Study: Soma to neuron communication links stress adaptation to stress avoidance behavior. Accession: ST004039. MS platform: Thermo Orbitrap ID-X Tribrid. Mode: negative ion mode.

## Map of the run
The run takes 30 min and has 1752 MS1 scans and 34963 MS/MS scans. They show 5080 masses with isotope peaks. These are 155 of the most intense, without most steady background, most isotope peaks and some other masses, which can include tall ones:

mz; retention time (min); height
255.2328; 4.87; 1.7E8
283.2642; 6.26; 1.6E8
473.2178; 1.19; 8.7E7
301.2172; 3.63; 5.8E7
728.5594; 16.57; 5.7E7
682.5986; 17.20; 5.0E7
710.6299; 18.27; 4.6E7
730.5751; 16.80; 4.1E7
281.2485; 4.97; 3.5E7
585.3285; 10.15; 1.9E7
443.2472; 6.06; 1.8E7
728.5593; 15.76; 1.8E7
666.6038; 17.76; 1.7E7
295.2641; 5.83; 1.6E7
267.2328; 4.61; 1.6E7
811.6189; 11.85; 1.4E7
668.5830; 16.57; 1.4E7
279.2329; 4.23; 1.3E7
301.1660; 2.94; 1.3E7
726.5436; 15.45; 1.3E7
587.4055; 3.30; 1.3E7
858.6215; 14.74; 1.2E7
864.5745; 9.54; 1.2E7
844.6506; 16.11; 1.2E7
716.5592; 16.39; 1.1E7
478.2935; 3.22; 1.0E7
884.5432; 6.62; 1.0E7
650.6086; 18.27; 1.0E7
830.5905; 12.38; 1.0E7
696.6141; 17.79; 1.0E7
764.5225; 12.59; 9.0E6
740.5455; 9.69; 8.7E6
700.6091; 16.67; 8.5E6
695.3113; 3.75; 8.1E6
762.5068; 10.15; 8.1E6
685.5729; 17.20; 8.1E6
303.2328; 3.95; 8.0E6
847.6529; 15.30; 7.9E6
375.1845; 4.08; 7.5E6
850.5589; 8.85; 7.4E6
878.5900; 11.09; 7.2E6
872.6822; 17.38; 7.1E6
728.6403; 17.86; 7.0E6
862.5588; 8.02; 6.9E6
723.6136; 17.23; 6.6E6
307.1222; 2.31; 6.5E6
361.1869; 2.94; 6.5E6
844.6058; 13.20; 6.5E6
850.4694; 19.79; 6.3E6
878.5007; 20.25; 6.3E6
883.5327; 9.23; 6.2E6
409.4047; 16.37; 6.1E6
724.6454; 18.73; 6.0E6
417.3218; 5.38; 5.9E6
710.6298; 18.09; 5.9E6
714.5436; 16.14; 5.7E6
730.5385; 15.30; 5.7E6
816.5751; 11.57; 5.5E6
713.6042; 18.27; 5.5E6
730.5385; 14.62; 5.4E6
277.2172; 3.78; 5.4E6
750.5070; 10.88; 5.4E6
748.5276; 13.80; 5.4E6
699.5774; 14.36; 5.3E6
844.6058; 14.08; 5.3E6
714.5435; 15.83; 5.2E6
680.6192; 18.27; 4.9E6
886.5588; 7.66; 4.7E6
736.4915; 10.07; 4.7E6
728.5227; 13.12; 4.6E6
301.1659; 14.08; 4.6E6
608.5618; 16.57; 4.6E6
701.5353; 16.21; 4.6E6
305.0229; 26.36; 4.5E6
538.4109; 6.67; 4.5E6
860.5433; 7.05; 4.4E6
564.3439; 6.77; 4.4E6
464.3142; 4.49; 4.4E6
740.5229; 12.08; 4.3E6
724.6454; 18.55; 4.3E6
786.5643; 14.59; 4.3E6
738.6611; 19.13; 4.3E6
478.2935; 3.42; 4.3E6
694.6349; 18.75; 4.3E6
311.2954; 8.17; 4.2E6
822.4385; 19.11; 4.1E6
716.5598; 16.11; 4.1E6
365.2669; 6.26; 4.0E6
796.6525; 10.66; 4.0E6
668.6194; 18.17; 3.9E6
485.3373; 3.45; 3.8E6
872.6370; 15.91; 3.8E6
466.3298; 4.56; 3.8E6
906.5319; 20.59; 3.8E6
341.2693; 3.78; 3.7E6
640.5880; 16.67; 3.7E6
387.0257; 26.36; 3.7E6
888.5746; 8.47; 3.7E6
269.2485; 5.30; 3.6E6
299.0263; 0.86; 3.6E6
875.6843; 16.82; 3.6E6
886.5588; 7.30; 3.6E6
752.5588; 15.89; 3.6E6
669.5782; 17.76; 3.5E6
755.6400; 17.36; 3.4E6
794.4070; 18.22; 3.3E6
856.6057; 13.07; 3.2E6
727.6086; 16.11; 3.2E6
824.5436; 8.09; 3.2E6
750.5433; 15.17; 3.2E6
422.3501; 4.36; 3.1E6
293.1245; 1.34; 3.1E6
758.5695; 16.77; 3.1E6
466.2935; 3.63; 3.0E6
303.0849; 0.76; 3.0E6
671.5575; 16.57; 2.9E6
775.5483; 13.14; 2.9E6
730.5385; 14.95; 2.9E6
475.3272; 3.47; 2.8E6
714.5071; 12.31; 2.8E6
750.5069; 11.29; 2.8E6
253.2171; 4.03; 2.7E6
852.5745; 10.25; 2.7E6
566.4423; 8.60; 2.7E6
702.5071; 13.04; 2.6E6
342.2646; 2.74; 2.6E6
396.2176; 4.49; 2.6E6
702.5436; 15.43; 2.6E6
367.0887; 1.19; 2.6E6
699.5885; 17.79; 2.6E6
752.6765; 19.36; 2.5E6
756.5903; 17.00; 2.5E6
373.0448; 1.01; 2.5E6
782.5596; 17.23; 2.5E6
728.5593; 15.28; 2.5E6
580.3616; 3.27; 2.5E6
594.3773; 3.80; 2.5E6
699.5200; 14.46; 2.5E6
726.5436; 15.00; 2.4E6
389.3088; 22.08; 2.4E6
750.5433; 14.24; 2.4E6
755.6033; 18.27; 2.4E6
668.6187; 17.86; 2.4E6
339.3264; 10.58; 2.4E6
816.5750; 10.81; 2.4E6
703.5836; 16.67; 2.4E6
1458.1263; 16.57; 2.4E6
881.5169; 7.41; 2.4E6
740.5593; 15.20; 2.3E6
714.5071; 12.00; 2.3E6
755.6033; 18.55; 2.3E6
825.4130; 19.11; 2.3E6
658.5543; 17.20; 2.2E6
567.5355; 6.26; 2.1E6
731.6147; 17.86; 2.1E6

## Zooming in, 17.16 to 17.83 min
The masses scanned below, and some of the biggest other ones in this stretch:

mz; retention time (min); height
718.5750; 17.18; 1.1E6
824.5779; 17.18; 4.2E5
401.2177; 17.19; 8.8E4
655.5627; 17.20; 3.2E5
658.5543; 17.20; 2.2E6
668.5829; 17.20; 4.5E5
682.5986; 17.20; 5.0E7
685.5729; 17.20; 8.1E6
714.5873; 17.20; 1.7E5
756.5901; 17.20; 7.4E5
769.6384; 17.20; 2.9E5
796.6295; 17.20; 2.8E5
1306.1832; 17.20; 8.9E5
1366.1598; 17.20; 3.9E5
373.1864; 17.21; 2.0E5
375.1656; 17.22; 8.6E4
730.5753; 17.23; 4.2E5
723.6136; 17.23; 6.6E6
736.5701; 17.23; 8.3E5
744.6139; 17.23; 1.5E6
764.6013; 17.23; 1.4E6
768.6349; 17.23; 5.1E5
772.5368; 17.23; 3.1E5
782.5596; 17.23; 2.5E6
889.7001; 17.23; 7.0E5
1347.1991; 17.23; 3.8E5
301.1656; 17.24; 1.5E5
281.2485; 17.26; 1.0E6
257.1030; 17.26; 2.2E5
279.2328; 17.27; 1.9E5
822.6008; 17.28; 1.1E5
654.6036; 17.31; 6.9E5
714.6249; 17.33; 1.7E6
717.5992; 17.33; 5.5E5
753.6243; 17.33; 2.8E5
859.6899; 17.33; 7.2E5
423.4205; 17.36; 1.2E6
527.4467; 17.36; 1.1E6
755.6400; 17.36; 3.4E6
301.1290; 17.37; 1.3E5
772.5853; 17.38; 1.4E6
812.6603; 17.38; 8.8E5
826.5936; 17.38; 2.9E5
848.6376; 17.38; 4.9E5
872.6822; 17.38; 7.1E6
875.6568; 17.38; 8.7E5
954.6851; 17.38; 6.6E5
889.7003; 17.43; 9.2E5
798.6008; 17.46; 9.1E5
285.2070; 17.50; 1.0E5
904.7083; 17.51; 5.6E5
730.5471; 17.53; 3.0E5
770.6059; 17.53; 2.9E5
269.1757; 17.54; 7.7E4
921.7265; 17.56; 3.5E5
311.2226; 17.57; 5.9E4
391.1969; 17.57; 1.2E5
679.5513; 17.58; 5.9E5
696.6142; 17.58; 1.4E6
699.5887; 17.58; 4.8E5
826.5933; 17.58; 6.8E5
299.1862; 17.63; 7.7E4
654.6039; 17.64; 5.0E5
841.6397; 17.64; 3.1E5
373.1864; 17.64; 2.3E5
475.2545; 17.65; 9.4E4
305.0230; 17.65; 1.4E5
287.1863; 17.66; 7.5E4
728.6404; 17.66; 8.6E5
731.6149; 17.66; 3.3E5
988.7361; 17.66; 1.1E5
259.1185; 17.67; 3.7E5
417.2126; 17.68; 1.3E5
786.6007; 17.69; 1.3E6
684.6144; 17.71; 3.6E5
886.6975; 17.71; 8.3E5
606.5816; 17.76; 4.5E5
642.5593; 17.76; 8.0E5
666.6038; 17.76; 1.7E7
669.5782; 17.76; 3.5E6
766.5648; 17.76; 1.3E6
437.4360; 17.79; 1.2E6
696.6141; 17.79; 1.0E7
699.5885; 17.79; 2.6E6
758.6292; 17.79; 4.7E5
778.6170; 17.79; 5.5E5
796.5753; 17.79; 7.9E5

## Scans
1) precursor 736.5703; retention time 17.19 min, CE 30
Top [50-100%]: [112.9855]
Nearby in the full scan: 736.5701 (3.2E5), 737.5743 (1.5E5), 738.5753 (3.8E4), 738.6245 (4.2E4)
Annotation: Best ion formula, uncertain: C41H79NNaO8-. Another ion of the same compound would help confirm this. Confidence 0.87.
Peaks:
112.9855 C2H2NaO4-

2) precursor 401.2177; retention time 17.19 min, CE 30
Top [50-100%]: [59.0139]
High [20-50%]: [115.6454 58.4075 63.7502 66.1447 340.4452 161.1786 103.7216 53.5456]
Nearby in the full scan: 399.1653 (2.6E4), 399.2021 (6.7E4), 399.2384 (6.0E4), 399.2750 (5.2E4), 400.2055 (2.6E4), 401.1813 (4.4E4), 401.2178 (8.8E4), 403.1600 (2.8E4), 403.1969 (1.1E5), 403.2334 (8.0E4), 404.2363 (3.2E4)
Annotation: The ion is C20H33O8-. This scan alone may not settle the call. Some main peaks are unassigned, so the spectrum may be mixed.

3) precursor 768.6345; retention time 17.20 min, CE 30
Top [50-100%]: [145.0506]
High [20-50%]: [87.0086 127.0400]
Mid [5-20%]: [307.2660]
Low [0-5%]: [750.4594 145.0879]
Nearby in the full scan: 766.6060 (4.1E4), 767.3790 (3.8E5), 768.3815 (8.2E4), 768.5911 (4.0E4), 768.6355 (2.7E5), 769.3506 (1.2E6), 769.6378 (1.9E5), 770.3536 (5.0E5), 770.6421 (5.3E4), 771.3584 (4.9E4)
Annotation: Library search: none. No formula scored well. The spectrum may be mixed.

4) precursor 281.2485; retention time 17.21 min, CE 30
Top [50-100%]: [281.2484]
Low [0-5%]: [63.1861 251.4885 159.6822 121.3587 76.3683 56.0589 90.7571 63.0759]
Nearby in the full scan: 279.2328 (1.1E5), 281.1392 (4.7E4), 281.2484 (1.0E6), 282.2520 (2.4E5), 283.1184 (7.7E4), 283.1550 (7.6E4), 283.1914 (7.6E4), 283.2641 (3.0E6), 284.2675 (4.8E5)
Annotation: Best ion formula, uncertain: C18H33O2-. This scan alone may not settle the call.

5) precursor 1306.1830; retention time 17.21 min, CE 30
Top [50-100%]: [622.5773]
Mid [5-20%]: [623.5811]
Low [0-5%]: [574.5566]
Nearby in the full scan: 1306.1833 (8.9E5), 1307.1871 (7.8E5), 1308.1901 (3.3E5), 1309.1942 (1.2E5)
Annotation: Best ion formula, uncertain: C80H157N2O10-. Some main peaks are unassigned, so the spectrum may be mixed.

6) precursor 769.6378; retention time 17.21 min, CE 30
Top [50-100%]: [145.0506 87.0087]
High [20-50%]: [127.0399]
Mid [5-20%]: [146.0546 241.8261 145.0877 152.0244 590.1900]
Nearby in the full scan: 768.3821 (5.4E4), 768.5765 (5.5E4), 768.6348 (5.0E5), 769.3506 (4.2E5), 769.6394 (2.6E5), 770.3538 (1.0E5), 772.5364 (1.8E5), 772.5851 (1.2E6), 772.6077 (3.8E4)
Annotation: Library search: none. No formula scored well. The spectrum may be mixed.

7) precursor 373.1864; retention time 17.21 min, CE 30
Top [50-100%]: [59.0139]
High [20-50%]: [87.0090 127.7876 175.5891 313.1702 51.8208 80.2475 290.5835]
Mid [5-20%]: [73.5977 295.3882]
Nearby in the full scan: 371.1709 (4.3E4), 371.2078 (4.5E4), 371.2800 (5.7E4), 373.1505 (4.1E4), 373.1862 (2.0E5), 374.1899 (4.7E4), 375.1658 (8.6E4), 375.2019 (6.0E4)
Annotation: The ion is C18H29O8-. Some main peaks are unassigned, so the spectrum may be mixed.

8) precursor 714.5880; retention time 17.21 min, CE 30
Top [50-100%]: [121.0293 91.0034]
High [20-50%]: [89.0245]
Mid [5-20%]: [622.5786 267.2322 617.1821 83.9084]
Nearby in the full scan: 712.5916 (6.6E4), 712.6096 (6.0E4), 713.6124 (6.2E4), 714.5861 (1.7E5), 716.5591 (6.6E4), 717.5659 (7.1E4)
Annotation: The ion is C41H80NO8-. Another ion of the same compound would help confirm this. Confidence 0.98.
Peaks:
622.5786 C39H76NO4- (C2H4O4 lost)
267.2322 C17H31O2-
121.0293 C7H5O2-
91.0034 C2H3O4-
89.0245 C3H5O3-

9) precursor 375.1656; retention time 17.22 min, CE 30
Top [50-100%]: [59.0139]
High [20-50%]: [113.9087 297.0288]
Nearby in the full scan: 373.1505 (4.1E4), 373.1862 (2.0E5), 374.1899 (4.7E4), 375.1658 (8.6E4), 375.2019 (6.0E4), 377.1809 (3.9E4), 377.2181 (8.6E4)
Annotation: Best ion formula, uncertain: C17H27O9-. Confidence 0.88.
Peaks:
59.0139 C2H3O2-

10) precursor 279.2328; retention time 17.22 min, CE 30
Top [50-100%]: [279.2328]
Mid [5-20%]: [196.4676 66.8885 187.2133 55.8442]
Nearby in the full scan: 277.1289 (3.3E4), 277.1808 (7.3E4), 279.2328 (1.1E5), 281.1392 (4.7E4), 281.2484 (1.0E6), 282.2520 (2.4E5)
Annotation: The ion is C18H31O2-. Possibly formed in the source.

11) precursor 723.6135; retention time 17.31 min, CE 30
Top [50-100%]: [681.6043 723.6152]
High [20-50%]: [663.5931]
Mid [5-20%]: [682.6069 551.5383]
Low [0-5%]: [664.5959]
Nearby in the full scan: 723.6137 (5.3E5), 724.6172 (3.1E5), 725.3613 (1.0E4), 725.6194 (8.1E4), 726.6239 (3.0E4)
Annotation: The ion is C44H83O7-. Confidence 0.99.
Peaks:
723.6152 precursor
681.6043 C42H81O6- (C2H2O lost)
663.5931 C42H79O5- (C2H4O2 lost)

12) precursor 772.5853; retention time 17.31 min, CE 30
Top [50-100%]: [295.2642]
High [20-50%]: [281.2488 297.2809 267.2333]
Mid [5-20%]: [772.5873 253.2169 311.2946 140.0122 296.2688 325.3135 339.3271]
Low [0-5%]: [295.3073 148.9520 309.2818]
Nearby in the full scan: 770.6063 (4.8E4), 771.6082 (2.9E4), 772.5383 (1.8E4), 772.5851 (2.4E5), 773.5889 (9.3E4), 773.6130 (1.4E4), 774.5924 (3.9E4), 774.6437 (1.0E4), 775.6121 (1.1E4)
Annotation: Fragments are those of a phosphatidylethanolamine. Mass fits PE 38:1, C43H84NO8P, as [M-H]-.
Peaks:
772.5873 precursor
339.3271 C22H43O2-
311.2946 C20H39O2-
297.2809 C19H37O2-
295.2642 C19H35O2-
281.2488 C18H33O2-
267.2333 C17H31O2-
253.2169 C16H29O2-
140.0122 C2H7NO4P-

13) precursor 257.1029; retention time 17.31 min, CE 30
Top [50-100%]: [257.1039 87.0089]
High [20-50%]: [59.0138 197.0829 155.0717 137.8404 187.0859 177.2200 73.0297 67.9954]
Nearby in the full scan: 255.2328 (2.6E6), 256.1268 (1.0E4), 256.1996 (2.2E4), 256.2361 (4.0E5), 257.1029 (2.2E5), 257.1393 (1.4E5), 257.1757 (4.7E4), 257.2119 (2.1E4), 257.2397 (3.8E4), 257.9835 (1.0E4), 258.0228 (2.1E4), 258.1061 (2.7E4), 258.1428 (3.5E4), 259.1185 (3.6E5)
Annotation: The ion is C12H17O6-. Confidence 0.91.
Peaks:
257.1039 precursor
197.0829 C10H13O4- (C2H4O2 lost)
155.0717 C8H11O3- (C4H6O3 lost)
87.0089 C3H3O3- (C9H14O3 lost)
73.0297 C3H5O2- (C9H12O4 lost)
59.0138 C2H3O2- (C10H14O4 lost)

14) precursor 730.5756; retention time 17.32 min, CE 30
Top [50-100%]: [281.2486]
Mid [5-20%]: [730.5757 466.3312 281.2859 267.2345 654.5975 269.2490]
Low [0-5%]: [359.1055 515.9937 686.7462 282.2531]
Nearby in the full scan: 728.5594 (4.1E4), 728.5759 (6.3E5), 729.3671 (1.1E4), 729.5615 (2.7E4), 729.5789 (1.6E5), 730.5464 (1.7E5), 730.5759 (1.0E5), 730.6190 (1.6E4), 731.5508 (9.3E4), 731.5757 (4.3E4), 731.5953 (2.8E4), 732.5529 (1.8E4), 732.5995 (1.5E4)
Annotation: C41H81NO7P-; most likely C41H82NO7P as [M-H]-. No structure assigned. Confidence 0.96. Likely class: Glycerophospholipids.
Peaks:
730.5757 precursor
466.3312 C23H49NO6P-
281.2859 C19H37O-
281.2486 C18H33O2-
269.2490 C17H33O2-

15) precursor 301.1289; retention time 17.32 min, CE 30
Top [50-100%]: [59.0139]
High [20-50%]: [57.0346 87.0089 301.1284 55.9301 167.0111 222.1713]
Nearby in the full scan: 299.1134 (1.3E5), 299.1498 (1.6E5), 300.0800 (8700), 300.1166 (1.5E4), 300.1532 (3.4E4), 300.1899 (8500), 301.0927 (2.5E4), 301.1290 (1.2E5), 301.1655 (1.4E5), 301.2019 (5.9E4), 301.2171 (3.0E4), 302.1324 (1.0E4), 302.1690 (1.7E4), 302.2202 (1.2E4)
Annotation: The ion is C14H21O7-. Confidence 0.98.
Peaks:
301.1284 precursor
87.0089 C3H3O3-
59.0139 C2H3O2-
57.0346 C3H5O-

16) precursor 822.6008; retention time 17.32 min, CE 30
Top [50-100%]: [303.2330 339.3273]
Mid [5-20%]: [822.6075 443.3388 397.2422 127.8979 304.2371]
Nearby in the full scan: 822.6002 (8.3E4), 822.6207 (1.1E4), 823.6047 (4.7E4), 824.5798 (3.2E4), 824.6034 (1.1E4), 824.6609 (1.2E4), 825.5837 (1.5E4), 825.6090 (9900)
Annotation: C47H85NO8P-; most likely C47H86NO8P as [M-H]-. No structure assigned. Confidence 0.96. Likely class: Glycerophospholipids.
Peaks:
822.6075 precursor
397.2422 C28H31NO-•
339.3273 C22H43O2-
303.2330 C20H31O2-

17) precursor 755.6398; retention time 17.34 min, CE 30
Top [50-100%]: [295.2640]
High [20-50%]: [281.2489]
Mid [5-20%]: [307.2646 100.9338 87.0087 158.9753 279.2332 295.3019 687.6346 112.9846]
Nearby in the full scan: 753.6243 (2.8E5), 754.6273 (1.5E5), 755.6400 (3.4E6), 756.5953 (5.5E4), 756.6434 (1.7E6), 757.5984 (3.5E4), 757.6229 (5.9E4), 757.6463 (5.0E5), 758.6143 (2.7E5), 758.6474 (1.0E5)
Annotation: The ion is best explained as C45H87O8-.
Peaks:
307.2646 C20H35O2-
295.2640 C19H35O2-
281.2489 C18H33O2-
279.2332 C18H31O2-
87.0087 C3H3O3-

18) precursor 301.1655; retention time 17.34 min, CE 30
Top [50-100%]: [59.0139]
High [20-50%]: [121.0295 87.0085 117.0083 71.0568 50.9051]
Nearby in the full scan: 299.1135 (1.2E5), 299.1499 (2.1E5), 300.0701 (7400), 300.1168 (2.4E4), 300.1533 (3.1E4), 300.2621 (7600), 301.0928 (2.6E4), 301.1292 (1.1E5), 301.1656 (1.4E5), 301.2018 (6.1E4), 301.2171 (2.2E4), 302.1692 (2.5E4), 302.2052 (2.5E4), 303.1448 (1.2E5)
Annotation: The ion is C15H25O6-. Confidence 0.99.
Peaks:
121.0295 C7H5O2-
87.0085 C3H3O3-
59.0139 C2H3O2-

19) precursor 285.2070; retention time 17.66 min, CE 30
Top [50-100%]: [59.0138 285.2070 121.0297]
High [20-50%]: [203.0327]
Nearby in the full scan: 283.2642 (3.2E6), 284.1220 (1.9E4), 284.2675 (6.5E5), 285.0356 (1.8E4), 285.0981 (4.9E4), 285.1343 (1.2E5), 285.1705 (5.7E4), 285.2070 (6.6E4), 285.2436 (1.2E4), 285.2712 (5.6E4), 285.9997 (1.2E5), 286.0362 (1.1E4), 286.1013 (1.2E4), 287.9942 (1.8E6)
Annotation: The ion is C16H29O4-. Confidence 0.94.
Peaks:
285.2070 precursor
121.0297 C7H5O2-
59.0138 C2H3O2-

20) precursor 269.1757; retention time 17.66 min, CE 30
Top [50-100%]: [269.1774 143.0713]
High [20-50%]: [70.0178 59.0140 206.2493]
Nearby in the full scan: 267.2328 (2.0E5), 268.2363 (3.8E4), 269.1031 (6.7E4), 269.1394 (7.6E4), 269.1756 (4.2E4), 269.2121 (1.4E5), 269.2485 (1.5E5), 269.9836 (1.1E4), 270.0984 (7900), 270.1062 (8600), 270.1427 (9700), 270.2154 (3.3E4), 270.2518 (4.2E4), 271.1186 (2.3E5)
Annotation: The ion is C15H25O4-. Confidence 0.98.
Peaks:
269.1774 precursor
143.0713 C7H11O3- (C8H14O lost)
59.0140 C2H3O2-

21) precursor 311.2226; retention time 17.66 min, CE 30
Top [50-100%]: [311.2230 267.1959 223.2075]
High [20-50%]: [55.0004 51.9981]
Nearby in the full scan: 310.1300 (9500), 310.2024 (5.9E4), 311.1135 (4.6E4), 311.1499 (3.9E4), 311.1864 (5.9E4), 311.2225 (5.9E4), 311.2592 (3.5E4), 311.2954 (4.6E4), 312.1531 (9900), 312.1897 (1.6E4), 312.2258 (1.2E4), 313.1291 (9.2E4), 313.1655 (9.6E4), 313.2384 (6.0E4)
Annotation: The ion is C18H31O4-. Confidence 0.95.
Peaks:
311.2230 precursor
267.1959 C16H27O3- (C2H4O lost)
223.2075 C15H27O- (C3H4O3 lost)

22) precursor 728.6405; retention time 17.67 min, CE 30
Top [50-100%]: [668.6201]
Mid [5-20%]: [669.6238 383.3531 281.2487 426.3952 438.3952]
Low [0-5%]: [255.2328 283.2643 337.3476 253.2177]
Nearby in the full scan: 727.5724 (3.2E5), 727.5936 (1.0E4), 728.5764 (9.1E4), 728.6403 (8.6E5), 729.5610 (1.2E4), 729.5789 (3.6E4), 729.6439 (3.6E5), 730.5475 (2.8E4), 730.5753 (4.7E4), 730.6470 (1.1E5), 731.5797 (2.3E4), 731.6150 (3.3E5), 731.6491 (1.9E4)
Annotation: C43H86NO7-; most likely C41H83NO5 as [M+CH3COO]-. No structure assigned. Confidence 0.99. Likely class: Sphingolipids.
Peaks:
668.6201 C41H82NO5- (C2H4O2 lost)
438.3952 C27H52NO3-
426.3952 C26H52NO3-
383.3531 C24H47O3-
281.2487 C18H33O2-
255.2328 C16H31O2-

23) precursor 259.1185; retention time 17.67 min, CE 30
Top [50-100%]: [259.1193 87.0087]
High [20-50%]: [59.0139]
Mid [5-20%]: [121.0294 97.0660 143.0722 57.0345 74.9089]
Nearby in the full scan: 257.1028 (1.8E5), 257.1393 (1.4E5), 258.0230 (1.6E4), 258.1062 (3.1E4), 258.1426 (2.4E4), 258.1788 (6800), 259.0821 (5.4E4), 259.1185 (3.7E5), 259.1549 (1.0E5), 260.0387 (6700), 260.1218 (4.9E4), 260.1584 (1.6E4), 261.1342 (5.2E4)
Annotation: The ion is C12H19O6-. Confidence 0.99.
Peaks:
259.1193 precursor
143.0722 C7H11O3- (C5H8O3 lost)
121.0294 C7H5O2-
97.0660 C6H9O- (C6H10O5 lost)
87.0087 C3H3O3- (C9H16O3 lost)
59.0139 C2H3O2-
57.0345 C3H5O-

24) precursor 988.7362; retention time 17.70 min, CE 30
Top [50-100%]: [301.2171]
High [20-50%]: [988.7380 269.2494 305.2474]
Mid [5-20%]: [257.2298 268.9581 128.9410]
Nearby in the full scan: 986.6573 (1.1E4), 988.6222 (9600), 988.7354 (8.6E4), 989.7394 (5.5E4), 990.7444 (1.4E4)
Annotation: C58H103NO9P-; most likely C58H104NO9P as [M-H]-. No structure assigned. Confidence 0.93. Likely class: Glycerophospholipids.
Peaks:
988.7380 precursor
301.2171 C20H29O2-
269.2494 C17H33O2-
Candidates for C58H104NO9P [M-H]-, with the chance of each:
CCC=CCC=CCC=CCC=CCC=CCCCC(=O)OC(COC(=O)CCCCCCCCCCCCCCCC)COP(=O)(O)OCCNC(=O)CCCCCCCCCCCCCCC: 0.09
CCC=CCC=CCC=CCC=CCC=CCCCC(=O)OCC(COP(=O)(O)OCCNC(=O)CCCCCCCCCCCCCCC)OC(=O)CCCCCCCCCCCCCCCC: 0.05
not listed: 0.86

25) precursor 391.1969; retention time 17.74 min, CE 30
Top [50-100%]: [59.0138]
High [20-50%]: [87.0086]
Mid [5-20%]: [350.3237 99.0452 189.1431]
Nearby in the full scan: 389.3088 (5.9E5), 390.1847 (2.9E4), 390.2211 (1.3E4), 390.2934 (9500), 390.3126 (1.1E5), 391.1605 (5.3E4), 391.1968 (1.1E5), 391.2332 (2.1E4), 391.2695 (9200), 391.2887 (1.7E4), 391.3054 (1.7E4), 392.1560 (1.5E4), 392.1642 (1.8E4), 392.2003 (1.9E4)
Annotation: Best ion formula, uncertain: C18H31O9-. Confidence 0.62. The spectrum may be mixed.
Peaks:
99.0452 C5H7O2-
87.0086 C3H3O3-
59.0138 C2H3O2-

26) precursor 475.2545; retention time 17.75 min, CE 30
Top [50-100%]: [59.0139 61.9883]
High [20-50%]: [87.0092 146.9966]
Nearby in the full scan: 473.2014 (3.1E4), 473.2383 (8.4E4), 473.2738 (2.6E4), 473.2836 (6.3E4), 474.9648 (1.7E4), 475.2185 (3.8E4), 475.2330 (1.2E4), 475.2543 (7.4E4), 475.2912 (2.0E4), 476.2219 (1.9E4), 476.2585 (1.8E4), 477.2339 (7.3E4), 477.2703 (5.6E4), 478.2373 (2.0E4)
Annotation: Best ion formula, uncertain: C23H39O10-. Another ion of the same compound would help confirm this. Confidence 0.80. The spectrum may be mixed.
Peaks:
87.0092 C3H3O3-
59.0139 C2H3O2-

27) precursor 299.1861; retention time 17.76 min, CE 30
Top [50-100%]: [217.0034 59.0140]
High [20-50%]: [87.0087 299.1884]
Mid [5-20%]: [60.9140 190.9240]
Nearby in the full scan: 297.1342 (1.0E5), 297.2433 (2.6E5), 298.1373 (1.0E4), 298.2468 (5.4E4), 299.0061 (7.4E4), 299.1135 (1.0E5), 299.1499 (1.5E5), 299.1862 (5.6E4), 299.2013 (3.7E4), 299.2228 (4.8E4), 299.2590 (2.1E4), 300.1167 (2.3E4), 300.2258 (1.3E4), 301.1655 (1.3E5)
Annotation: The ion is C16H27O5-. Another ion of the same compound would help confirm this. The spectrum may be mixed.

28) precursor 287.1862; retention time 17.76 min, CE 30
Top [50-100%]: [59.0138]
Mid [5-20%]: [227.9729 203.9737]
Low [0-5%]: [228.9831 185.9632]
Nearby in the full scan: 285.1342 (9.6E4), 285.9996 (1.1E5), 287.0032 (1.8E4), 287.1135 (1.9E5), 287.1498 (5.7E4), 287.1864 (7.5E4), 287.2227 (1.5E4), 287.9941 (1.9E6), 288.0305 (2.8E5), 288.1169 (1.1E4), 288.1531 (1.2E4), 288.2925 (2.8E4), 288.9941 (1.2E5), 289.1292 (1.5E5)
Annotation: Best ion formula, uncertain: C15H27O5-. Another ion of the same compound would help confirm this. Confidence 0.88. The spectrum may be mixed.
Peaks:
59.0138 C2H3O2-

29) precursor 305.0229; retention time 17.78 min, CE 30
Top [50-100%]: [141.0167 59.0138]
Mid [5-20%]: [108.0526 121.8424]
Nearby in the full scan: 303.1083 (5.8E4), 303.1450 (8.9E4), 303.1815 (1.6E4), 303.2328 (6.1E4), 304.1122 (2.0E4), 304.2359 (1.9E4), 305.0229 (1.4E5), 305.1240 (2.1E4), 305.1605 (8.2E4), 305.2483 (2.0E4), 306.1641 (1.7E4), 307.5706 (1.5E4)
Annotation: Probably not a sample metabolite as such: salt cluster ion, C8H12O8Na3-. This scan alone may not settle the call. Confidence 0.95. The spectrum may be mixed.

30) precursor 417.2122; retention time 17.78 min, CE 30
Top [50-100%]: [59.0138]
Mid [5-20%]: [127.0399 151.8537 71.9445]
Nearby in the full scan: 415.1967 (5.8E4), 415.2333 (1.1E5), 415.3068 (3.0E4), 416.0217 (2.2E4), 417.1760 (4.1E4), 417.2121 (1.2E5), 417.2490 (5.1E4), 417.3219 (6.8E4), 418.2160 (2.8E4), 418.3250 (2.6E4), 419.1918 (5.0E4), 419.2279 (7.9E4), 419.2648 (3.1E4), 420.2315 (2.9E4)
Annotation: Best ion formula, uncertain: C20H33O9-. Confidence 0.68. The spectrum may be mixed.
Peaks:
127.0399 C6H7O3-
59.0138 C2H3O2-

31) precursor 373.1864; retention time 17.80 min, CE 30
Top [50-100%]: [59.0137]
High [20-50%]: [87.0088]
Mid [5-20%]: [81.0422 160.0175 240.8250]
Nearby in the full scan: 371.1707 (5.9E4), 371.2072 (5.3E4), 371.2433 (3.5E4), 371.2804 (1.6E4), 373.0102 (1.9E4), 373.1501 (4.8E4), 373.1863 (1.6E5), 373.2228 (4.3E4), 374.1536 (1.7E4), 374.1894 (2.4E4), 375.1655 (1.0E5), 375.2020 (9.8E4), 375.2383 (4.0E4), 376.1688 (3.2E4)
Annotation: Best ion formula, uncertain: C18H29O8-. Confidence 0.85.
Peaks:
87.0088 C3H3O3-
59.0137 C2H3O2-

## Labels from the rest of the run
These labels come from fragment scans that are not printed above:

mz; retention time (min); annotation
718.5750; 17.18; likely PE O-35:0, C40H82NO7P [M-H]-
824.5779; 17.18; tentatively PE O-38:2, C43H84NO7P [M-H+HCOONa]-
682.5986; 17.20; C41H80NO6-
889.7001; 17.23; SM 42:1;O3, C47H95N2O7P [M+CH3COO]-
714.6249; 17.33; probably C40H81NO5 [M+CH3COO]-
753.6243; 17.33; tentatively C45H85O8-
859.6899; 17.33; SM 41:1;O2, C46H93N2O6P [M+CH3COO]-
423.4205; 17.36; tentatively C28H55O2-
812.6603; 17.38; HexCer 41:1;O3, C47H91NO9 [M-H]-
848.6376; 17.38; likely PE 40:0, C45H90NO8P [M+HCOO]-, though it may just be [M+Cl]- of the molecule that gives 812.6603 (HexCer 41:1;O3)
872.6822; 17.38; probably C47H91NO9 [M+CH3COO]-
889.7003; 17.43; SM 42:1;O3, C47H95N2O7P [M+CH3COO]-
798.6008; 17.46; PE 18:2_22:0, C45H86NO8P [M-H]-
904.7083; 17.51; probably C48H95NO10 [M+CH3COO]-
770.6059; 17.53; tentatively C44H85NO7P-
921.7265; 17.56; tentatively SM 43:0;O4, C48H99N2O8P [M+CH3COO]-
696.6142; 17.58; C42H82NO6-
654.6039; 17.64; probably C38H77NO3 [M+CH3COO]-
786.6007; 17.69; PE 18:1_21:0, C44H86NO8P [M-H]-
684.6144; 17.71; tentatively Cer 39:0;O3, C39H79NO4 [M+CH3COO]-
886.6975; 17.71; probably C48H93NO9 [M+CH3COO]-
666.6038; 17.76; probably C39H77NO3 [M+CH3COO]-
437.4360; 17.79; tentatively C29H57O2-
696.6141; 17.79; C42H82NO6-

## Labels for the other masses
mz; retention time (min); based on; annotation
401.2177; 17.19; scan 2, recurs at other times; probably C20H33O8- (the spectrum may be mixed) (perhaps background, or a peak's tail)
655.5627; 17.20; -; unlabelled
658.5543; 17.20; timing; probably [M+Cl]- of the molecule that gives 682.5986 (C39H77NO4)
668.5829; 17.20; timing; probably [M-H]- of the molecule that gives 714.5873 (C40H79NO6)
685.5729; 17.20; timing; probably [M+NO3]- of the molecule that gives 682.5986 (C39H77NO4)
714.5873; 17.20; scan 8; probably C41H80NO8-, which with 668.5829 and 736.5701 fits [M+HCOO]- of C40H79NO6
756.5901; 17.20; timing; probably [M-H]- of the molecule that gives 824.5779 (tentatively PE O-38:2)
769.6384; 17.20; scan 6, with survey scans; probably an isotope peak of 768.6349
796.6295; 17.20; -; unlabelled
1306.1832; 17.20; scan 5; tentatively C80H157N2O10- (the spectrum may be mixed)
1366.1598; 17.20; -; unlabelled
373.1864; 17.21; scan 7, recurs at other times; probably C18H29O8- (the spectrum may be mixed) (perhaps background, or a peak's tail)
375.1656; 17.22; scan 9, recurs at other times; tentatively C17H27O9- (perhaps background, or a peak's tail)
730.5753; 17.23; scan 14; probably C41H82NO7P [M-H]-
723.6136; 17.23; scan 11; C44H83O7-
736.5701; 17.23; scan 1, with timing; probably [M-H+HCOONa]- of the molecule that gives 714.5873 (C40H79NO6)
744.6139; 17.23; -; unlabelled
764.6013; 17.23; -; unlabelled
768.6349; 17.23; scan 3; unlabelled
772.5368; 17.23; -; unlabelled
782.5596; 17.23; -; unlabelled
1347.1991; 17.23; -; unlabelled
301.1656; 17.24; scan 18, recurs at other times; C15H25O6- (perhaps background, or a peak's tail)
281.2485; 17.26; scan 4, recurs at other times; tentatively C18H33O2- (perhaps background, or a peak's tail)
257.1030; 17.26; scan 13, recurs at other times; C12H17O6- (perhaps background, or a peak's tail)
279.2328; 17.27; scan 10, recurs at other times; probably C18H31O2- (perhaps background, or a peak's tail)
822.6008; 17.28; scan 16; probably C47H86NO8P [M-H]-
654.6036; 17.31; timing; probably [M-H]- of the molecule that gives 714.6249 (C40H81NO5)
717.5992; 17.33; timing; probably [M+NO3]- of the molecule that gives 714.6249 (C40H81NO5)
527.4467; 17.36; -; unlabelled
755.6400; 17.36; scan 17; C45H87O8-
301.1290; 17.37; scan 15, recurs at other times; C14H21O7- (perhaps background, or a peak's tail)
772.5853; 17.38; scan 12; PE 38:1, C43H84NO8P [M-H]-
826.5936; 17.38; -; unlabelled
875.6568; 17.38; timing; probably [M+NO3]- of the molecule that gives 812.6603 (HexCer 41:1;O3)
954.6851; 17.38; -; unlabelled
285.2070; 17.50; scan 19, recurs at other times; C16H29O4- (perhaps background, or a peak's tail)
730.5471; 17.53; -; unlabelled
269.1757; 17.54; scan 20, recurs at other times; C15H25O4- (perhaps background, or a peak's tail)
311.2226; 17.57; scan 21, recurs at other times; C18H31O4- (perhaps background, or a peak's tail)
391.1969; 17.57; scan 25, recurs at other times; tentatively C18H31O9- (the spectrum may be mixed) (perhaps background, or a peak's tail)
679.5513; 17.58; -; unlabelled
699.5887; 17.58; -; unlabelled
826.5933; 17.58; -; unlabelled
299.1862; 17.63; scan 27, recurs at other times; probably C16H27O5- (the spectrum may be mixed) (perhaps background, or a peak's tail)
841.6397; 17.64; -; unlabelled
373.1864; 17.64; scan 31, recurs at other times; tentatively C18H29O8- (perhaps background, or a peak's tail)
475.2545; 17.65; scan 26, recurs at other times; tentatively C23H39O10- (the spectrum may be mixed) (perhaps background, or a peak's tail)
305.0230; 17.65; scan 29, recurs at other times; probably a salt cluster ion (perhaps background, or a peak's tail)
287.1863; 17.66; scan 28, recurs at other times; tentatively C15H27O5- (the spectrum may be mixed) (perhaps background, or a peak's tail)
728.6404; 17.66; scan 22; probably C41H83NO5 [M+CH3COO]-
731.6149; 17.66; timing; probably [M+NO3]- of the molecule that gives 728.6404 (C41H83NO5)
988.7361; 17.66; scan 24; probably C58H104NO9P [M-H]-
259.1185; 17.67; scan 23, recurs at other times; C12H19O6- (perhaps background, or a peak's tail)
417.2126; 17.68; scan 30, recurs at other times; tentatively C20H33O9- (the spectrum may be mixed) (perhaps background, or a peak's tail)
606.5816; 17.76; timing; probably [M-H]- of the molecule that gives 666.6038 (C39H77NO3)
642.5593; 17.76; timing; probably [M+Cl]- of the molecule that gives 666.6038 (C39H77NO3)
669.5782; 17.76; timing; probably [M+NO3]- of the molecule that gives 666.6038 (C39H77NO3)
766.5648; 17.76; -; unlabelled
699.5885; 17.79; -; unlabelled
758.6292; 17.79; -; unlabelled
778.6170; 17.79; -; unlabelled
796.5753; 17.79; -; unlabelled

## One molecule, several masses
- At 17.18 min, 2 masses probably come from one molecule, tentatively PE O-38:2 (C43H84NO7P): 824.5779 [M-H+HCOONa]- and 756.5901 [M-H]-.
- At 17.20 min, 3 masses probably come from one molecule, C40H79NO6: 714.5873 [M+HCOO]-, 668.5829 [M-H]- and 736.5701 [M-H+HCOONa]-.
- At 17.20 min, 3 masses probably come from one molecule, C39H77NO4: 682.5986 [M+CH3COO]-, 658.5543 [M+Cl]- and 685.5729 [M+NO3]-.
- At 17.33 min, 3 masses probably come from one molecule, C40H81NO5: 714.6249 [M+CH3COO]-, 654.6036 [M-H]- and 717.5992 [M+NO3]-.
- At 17.38 min, 2 masses probably come from one molecule, HexCer 41:1;O3 (C47H91NO9): 812.6603 [M-H]- and 875.6568 [M+NO3]-.
- At 17.66 min, 2 masses probably come from one molecule, C41H83NO5: 728.6404 [M+CH3COO]- and 731.6149 [M+NO3]-.
- At 17.76 min, 4 masses probably come from one molecule, C39H77NO3: 666.6038 [M+CH3COO]-, 606.5816 [M-H]-, 642.5593 [M+Cl]- and 669.5782 [M+NO3]-.